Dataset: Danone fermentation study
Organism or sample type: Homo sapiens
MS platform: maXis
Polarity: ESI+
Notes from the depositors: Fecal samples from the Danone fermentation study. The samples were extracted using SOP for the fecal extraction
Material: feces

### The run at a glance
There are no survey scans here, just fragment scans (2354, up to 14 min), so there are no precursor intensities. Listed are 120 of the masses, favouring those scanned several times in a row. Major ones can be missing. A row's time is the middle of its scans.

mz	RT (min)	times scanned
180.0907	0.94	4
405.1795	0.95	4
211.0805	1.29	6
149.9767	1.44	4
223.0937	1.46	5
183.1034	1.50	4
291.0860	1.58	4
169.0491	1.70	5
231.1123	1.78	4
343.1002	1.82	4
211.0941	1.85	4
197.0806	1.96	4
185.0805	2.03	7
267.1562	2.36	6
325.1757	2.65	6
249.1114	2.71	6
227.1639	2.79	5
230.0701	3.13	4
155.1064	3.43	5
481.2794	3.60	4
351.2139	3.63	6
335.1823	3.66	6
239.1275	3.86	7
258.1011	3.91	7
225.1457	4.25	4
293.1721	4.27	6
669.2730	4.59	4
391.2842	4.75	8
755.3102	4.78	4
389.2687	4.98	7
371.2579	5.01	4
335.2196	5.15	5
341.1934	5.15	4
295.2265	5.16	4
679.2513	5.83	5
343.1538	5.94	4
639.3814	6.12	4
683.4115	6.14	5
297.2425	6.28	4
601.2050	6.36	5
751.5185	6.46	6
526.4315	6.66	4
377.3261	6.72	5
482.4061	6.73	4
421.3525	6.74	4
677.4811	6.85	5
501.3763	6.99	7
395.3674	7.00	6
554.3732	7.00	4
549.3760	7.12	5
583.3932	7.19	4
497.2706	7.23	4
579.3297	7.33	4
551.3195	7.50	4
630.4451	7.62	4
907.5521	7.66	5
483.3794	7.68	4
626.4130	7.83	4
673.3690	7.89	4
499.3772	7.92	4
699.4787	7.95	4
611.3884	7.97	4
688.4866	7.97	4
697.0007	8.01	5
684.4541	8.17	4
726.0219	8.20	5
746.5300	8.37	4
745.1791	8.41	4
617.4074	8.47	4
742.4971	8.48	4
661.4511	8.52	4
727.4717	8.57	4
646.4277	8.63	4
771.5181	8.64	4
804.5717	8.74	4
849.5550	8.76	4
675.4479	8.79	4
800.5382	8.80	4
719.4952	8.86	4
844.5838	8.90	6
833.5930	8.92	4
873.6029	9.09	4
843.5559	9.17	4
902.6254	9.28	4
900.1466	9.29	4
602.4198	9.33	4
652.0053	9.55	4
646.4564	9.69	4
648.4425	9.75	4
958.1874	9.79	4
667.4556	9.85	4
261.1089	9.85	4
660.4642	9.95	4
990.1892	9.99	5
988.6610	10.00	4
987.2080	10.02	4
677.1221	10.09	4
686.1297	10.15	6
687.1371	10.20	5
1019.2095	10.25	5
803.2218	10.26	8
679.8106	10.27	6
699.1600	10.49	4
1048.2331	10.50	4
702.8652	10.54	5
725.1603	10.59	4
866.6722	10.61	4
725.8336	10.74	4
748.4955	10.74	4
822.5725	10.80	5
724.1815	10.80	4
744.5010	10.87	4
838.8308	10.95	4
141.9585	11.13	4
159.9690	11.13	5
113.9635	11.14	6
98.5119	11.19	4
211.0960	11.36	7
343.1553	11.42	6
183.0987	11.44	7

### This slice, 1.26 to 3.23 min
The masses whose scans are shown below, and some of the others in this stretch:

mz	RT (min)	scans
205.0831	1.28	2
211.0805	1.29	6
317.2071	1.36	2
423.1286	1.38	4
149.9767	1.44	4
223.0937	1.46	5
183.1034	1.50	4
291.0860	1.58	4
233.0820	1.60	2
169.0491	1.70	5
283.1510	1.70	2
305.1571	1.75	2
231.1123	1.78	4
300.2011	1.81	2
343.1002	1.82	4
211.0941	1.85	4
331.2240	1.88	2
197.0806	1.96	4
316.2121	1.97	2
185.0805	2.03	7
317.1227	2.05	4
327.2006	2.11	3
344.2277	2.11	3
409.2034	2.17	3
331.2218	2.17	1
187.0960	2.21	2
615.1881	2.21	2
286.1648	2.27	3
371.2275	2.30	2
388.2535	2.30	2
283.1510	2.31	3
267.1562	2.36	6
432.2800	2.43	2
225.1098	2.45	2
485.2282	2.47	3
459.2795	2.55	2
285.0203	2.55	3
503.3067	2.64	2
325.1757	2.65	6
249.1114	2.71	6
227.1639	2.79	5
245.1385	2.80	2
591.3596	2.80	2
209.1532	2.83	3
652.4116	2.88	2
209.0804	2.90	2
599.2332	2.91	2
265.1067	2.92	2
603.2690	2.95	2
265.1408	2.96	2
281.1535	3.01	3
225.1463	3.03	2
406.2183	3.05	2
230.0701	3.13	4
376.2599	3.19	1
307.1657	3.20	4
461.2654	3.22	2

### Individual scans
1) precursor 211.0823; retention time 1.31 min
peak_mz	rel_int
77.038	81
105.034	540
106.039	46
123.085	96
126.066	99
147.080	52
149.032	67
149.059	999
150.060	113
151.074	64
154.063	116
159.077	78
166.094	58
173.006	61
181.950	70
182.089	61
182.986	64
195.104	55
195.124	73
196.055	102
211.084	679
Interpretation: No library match. No formula scored well. Small ions: 126.066 C5H8N3O+, 77.038 C6H5+.

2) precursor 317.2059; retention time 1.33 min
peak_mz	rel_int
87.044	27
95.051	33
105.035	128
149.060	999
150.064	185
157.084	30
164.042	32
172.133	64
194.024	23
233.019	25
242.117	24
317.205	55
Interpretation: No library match. Candidate ion formulas, none certain: C15H29N2O5+, score 0.10.

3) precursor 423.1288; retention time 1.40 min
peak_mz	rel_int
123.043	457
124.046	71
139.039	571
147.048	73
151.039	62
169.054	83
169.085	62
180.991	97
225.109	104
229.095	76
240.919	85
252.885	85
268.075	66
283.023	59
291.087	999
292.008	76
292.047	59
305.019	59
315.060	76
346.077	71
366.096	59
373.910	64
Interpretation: Likely Oc1ccc(C2Oc3cc(OC4OCC(O)C(O)C4O)cc(O)c3CC2O)cc1O or a close isomer (C20H22O10, [M+H]+). Confidence 0.75. Likely class: Flavonoids.
Assigned peaks:
  139.039 = C7H7O3+
  151.039 = C8H7O3+
  169.085 = C9H13O3+
  291.087 = C15H15O6+
Ranked candidates for C20H22O10 [M+H]+:
  0.20 Oc1ccc(C2Oc3cc(OC4OCC(O)C(O)C4O)cc(O)c3CC2O)cc1O
  0.09 OCC1OC(Oc2cc(O)c3c(c2)OC(c2ccc(O)c(O)c2)C(O)C3)C(O)C1O
  0.06 OCC1OC(OC2Cc3c(O)cc(O)cc3OC2c2ccc(O)c(O)c2)C(O)C1O
  0.04 Oc1cc(OC2OCC(O)C(O)C2O)c2c(c1)OC(c1ccc(O)c(O)c1)C(O)C2
  0.61 other

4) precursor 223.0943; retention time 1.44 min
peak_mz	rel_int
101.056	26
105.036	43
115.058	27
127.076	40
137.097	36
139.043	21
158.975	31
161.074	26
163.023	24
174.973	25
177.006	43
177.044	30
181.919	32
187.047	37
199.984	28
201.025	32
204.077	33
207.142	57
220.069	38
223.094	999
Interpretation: Ion formula probably C10H16NaO4+. A better scan would help confirm this.

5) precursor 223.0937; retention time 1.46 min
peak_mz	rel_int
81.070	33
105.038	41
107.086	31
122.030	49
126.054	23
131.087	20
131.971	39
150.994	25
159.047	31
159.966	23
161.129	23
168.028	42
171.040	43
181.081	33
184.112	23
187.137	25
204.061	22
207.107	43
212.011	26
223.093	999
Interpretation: Ion formula probably C10H16NaO4+. A better scan would help confirm this.

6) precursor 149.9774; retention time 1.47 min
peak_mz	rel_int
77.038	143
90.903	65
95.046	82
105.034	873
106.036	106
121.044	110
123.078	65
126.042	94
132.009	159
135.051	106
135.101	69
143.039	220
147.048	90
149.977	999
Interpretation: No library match. No formula scored well.

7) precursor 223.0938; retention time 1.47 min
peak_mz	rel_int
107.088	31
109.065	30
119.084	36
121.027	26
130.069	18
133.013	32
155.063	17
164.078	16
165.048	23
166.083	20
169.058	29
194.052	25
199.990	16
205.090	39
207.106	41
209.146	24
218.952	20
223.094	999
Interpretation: Ion formula probably C10H16NaO4+. A better scan would help confirm this.

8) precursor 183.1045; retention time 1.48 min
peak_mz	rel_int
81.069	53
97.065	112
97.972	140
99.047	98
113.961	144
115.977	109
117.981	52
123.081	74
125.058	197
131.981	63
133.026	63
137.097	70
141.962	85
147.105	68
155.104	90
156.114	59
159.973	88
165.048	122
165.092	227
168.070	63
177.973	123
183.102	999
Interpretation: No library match. No formula scored well.

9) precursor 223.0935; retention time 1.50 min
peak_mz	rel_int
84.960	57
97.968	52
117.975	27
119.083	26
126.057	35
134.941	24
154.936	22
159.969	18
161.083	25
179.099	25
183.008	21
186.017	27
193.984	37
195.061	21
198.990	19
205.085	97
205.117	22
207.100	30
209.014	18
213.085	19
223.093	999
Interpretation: Ion formula probably C10H16NaO4+. A better scan would help confirm this.

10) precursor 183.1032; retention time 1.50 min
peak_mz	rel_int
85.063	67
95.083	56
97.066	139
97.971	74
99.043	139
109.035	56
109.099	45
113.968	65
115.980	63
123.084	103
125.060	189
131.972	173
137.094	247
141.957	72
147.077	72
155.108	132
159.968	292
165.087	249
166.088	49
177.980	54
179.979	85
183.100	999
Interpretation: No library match. No formula scored well. Precursor loses CO to 155.108. Small ions: 125.060 C7H9O2+.

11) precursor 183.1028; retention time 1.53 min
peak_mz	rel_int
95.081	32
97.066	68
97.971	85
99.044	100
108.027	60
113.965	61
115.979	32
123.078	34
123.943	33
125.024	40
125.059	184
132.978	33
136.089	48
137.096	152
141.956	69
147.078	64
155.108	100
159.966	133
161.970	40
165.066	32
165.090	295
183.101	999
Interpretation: Ion formula probably C10H15O3+.

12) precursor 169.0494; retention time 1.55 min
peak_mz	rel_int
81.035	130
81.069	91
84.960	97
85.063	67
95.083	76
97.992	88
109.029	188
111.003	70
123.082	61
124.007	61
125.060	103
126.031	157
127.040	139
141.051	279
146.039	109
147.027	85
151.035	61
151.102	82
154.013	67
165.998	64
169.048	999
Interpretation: C8H9O4+; most likely C8H8O4 as [M+H]+. No structure assigned.

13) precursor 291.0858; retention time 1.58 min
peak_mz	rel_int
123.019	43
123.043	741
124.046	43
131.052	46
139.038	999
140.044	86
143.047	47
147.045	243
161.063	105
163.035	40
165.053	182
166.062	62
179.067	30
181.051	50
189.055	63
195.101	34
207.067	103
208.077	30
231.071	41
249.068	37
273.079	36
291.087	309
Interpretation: Tentatively epicatechin, Oc1cc(O)c2c(c1)OC(c1ccc(O)c(O)c1)C(O)C2 or a related isomer (C15H14O6, [M+H]+). A better scan would help confirm this. Confidence 0.52.
Assigned peaks:
  123.043 = C7H7O2+
  139.038 = C7H7O3+
  165.053 = C9H9O3+
  189.055 = C11H9O3+
  291.087 = precursor
Ranked candidates for C15H14O6 [M+H]+:
  0.32 epicatechin, Oc1cc(O)c2c(c1)OC(c1ccc(O)c(O)c1)C(O)C2
  0.09 2-(2,3-dihydroxyphenyl)-3,4-dihydro-2H-chromene-3,5,7-triol, Oc1cc(O)c2c(c1)OC(c1cccc(O)c1O)C(O)C2
  0.05 3`,4,4`,5,7-Pentahydroxyflavan, Oc1cc(O)c2c(c1)OC(c1ccc(O)c(O)c1)CC2O
  0.54 other

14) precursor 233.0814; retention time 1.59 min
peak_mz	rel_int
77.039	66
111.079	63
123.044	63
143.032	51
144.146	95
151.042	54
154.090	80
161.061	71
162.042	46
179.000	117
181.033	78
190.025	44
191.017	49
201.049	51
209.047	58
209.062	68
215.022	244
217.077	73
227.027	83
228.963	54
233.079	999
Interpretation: Ion formula probably C13H13O4+. A better scan would help confirm this.

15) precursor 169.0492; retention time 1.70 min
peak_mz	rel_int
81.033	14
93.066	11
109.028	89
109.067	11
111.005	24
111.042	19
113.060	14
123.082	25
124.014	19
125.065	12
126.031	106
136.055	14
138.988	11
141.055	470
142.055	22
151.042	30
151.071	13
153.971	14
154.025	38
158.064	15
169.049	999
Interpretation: [M+H]+ of C8H8O4; best candidate, uncertain: 2,6-Dimethoxyquinone, COC1=CC(=O)C=C(OC)C1=O. Confidence 0.68. Likely class: Organooxygen compounds. A better scan would help confirm this.
Assigned peaks:
  109.028 = C6H5O2+ (loss of C2H4O2)
  126.031 = C6H6O3+•
  141.055 = C7H9O3+ (loss of CO)
  169.049 = precursor
Ranked candidates for C8H8O4 [M+H]+:
  0.68 2,6-Dimethoxyquinone, COC1=CC(=O)C=C(OC)C1=O
  0.07 2,5-Dimethoxy-1,4-benzoquinone, COC1=CC(=O)C(OC)=CC1=O
  0.03 3,5-dimethoxycyclohexa-3,5-diene-1,2-dione, COC1=CC(=O)C(=O)C(OC)=C1
  0.03 4,5-dimethoxycyclohexa-3,5-diene-1,2-dione, COC1=CC(=O)C(=O)C=C1OC
  0.19 other

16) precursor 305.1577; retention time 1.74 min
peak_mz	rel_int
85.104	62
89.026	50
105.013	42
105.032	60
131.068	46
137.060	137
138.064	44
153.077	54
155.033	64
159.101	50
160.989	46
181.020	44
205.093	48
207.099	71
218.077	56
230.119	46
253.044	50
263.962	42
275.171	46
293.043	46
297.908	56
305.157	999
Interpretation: The ion is C12H26NaO7+. Another ion of the same compound would help confirm this.

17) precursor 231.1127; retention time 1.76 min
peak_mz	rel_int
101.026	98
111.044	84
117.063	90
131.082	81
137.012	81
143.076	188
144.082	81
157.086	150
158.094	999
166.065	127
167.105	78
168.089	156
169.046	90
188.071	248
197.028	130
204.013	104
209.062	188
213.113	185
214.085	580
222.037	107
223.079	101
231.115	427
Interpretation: The ion is C13H15N2O2+. Much of the strong signal is not assigned to this ion.

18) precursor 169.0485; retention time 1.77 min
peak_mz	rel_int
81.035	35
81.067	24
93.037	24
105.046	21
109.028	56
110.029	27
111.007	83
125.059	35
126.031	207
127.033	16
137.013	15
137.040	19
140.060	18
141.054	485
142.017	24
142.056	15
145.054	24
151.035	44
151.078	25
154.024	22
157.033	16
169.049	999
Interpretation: [M+H]+ of C8H8O4; best candidate, uncertain: 2,6-Dimethoxyquinone, COC1=CC(=O)C=C(OC)C1=O. Confidence 0.65. Likely class: Organooxygen compounds. A better scan would help confirm this.
Assigned peaks:
  109.028 = C6H5O2+ (loss of C2H4O2)
  111.007 = C5H3O3+ (loss of C3H6O)
  125.059 = C7H9O2+ (loss of CO2)
  126.031 = C6H6O3+•
  141.054 = C7H9O3+ (loss of CO)
  169.049 = precursor
Ranked candidates for C8H8O4 [M+H]+:
  0.65 2,6-Dimethoxyquinone, COC1=CC(=O)C=C(OC)C1=O
  0.07 2,5-Dimethoxy-1,4-benzoquinone, COC1=CC(=O)C(OC)=CC1=O
  0.03 3,5-dimethoxycyclohexa-3,5-diene-1,2-dione, COC1=CC(=O)C(=O)C(OC)=C1
  0.03 4,5-dimethoxycyclohexa-3,5-diene-1,2-dione, COC1=CC(=O)C(=O)C=C1OC
  0.22 other

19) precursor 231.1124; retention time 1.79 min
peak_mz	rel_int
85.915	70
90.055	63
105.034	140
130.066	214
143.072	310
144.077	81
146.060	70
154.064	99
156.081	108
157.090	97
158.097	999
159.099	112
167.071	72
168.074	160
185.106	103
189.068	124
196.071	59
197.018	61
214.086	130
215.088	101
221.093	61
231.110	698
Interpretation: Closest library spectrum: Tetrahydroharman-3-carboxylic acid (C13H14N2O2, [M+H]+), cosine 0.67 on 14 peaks; too weak to name it. Candidate ion formulas, none certain: C13H15N2O2+, score 0.92. The first would be C13H14N2O2 as [M+H]+. Under C13H15N2O2+: fragment formulas: 214.086 C13H12NO2+, 158.097 C11H12N+, 156.081 C11H10N+, 154.064 C11H8N+, 146.060 C9H8NO+, 105.034 C7H5O+, 90.055 C3H8NO2+. Precursor loses NH3 to 214.086, CH2O2 to 185.106, C2H5NO2 to 156.081.

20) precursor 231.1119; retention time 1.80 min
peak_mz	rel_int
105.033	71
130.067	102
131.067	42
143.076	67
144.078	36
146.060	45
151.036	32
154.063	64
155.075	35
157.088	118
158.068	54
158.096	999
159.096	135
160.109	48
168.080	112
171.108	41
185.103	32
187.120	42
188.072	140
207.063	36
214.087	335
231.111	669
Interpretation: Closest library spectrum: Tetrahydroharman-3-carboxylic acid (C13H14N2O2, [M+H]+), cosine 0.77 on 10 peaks; too weak to name it. Candidate ion formulas, none certain: C13H15N2O2+, score 0.96. The first would be C13H14N2O2 as [M+H]+. Under C13H15N2O2+: assigned ions: 214.087 C13H12NO2+, 168.080 C12H10N+, 158.096 C11H12N+, 146.060 C9H8NO+, 105.033 C7H5O+.

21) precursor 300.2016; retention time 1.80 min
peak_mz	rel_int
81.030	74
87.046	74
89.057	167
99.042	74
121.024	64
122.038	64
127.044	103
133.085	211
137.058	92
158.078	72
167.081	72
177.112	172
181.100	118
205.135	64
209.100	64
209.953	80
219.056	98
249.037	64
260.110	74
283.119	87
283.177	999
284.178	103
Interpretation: Ion formula probably C12H30NO7+. A better scan would help confirm this.

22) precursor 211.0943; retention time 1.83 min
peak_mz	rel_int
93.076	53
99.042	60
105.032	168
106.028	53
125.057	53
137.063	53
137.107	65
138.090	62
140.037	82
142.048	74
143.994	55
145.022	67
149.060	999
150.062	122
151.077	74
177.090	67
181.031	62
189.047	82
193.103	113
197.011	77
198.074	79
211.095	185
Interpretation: Ion formula probably C9H16NaO4+. A better scan would help confirm this.

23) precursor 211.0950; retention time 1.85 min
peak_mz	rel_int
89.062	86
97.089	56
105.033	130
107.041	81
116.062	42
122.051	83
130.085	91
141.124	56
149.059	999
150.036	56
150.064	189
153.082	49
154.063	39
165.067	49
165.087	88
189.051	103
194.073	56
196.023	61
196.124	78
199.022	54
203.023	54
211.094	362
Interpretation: Likely 2-(2-Hydroxyethoxy)ethyl benzoate, O=C(OCCOCCO)c1ccccc1 (C11H14O4, [M+H]+). Confidence 0.75. Likely class: Benzene and substituted derivatives. A better scan would help confirm this.
Assigned peaks:
  105.033 = C7H5O+ benzoyl
  149.059 = C9H9O2+ (*CCOC(=O)c1ccccc1)
  211.094 = precursor
Ranked candidates for C11H14O4 [M+H]+:
  0.75 2-(2-Hydroxyethoxy)ethyl benzoate, O=C(OCCOCCO)c1ccccc1
  0.25 other

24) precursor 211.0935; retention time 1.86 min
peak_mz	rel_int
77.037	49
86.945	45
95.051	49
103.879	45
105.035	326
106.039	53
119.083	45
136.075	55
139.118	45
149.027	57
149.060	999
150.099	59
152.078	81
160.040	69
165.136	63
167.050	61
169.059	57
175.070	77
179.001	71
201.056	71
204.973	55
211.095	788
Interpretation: Ion formula probably C9H16NaO4+. A better scan would help confirm this.

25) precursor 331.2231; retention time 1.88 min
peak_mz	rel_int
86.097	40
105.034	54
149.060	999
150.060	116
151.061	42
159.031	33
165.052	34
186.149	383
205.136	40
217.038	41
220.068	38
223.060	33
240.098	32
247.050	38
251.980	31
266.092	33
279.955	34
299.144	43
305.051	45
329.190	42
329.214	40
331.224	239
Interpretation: Ion formula probably C16H31N2O5+. This spectrum alone may not be enough to confirm it. Confidence 0.70.
Assigned peaks:
  105.034 = C7H5O+
  149.060 = C9H9O2+
  186.149 = C10H20NO2+
  331.224 = precursor

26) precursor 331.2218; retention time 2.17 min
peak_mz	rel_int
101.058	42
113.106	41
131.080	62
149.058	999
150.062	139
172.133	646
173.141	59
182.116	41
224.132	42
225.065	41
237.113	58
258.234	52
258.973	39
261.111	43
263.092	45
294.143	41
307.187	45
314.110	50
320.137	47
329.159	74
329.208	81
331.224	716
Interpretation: Ion formula probably C16H31N2O5+. This spectrum alone may not be enough to confirm it.

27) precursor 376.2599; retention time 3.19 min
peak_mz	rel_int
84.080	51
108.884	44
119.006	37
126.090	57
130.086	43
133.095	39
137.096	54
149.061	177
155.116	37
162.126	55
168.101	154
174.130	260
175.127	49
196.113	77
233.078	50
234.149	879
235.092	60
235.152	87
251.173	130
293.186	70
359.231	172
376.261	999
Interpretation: C21H34N3O3+; most likely C21H33N3O3 as [M+H]+. No structure assigned. Confidence 0.87.
Assigned peaks:
  84.080 = C5H10N+
  126.090 = C7H12NO+
  130.086 = C6H12NO2+
  137.096 = C9H13O+
  168.101 = C9H14NO2+
  196.113 = C14H14N+
  234.149 = C14H20NO2+
  293.186 = C16H25N2O3+ (loss of C5H9N)
  359.231 = C21H31N2O3+ (loss of NH3)
  376.261 = precursor

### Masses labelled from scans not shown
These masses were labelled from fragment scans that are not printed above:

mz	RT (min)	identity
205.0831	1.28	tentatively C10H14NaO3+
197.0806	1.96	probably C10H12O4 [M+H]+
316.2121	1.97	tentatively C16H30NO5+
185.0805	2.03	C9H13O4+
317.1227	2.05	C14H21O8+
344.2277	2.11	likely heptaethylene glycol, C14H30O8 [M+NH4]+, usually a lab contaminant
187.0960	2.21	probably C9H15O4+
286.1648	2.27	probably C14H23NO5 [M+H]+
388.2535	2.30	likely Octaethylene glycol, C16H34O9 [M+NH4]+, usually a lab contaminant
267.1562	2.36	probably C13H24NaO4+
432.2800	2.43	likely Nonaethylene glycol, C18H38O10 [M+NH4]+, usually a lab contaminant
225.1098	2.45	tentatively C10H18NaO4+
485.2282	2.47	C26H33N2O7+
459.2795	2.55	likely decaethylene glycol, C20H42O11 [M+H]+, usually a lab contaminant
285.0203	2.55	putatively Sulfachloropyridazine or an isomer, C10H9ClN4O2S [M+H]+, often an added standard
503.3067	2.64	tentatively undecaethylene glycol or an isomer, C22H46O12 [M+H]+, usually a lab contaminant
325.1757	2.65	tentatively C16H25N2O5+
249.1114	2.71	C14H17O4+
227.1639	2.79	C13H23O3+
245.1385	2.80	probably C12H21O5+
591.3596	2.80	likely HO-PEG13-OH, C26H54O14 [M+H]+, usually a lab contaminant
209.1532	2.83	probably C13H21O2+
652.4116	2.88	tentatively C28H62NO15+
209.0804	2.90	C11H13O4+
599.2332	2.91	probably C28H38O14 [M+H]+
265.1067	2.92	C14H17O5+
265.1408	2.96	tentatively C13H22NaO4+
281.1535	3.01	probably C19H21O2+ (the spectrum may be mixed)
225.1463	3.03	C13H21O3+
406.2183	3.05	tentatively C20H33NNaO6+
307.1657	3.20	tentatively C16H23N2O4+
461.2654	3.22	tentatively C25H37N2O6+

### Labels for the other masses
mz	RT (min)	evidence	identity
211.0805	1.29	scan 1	no label
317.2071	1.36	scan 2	no label
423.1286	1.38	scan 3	likely Oc1ccc(C2Oc3cc(OC4OCC(O)C(O)C4O)cc(O)c3CC2O)cc1O or an isomer, C20H22O10 [M+H]+
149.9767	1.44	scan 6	no label
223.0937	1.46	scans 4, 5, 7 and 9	tentatively C10H16NaO4+
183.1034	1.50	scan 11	tentatively C10H15O3+
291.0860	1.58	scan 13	tentatively epicatechin or an isomer, C15H14O6 [M+H]+
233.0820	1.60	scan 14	tentatively C13H13O4+
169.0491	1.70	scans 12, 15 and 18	tentatively 2,6-Dimethoxyquinone, C8H8O4 [M+H]+
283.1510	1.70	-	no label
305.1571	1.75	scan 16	probably C12H26NaO7+
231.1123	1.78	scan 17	probably C13H15N2O2+ (the spectrum may be mixed)
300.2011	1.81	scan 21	tentatively C12H30NO7+
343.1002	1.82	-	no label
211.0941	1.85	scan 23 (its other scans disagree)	likely 2-(2-Hydroxyethoxy)ethyl benzoate, C11H14O4 [M+H]+, usually a lab contaminant
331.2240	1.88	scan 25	tentatively C16H31N2O5+
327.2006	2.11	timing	probably [M+H]+ of the molecule that gives 344.2277 (likely heptaethylene glycol), usually a lab contaminant
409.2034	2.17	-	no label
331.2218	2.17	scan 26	tentatively C16H31N2O5+
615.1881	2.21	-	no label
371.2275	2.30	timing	probably [M+H]+ of the molecule that gives 388.2535 (likely Octaethylene glycol), usually a lab contaminant
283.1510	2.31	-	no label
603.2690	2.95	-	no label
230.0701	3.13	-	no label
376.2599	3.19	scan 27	probably C21H33N3O3 [M+H]+

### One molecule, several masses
- At 2.11 min, 2 masses probably come from one molecule, likely heptaethylene glycol (C14H30O8), usually a lab contaminant: 344.2277 [M+NH4]+ and 327.2006 [M+H]+.
- At 2.30 min, 2 masses probably come from one molecule, likely Octaethylene glycol (C16H34O9), usually a lab contaminant: 388.2535 [M+NH4]+ and 371.2275 [M+H]+.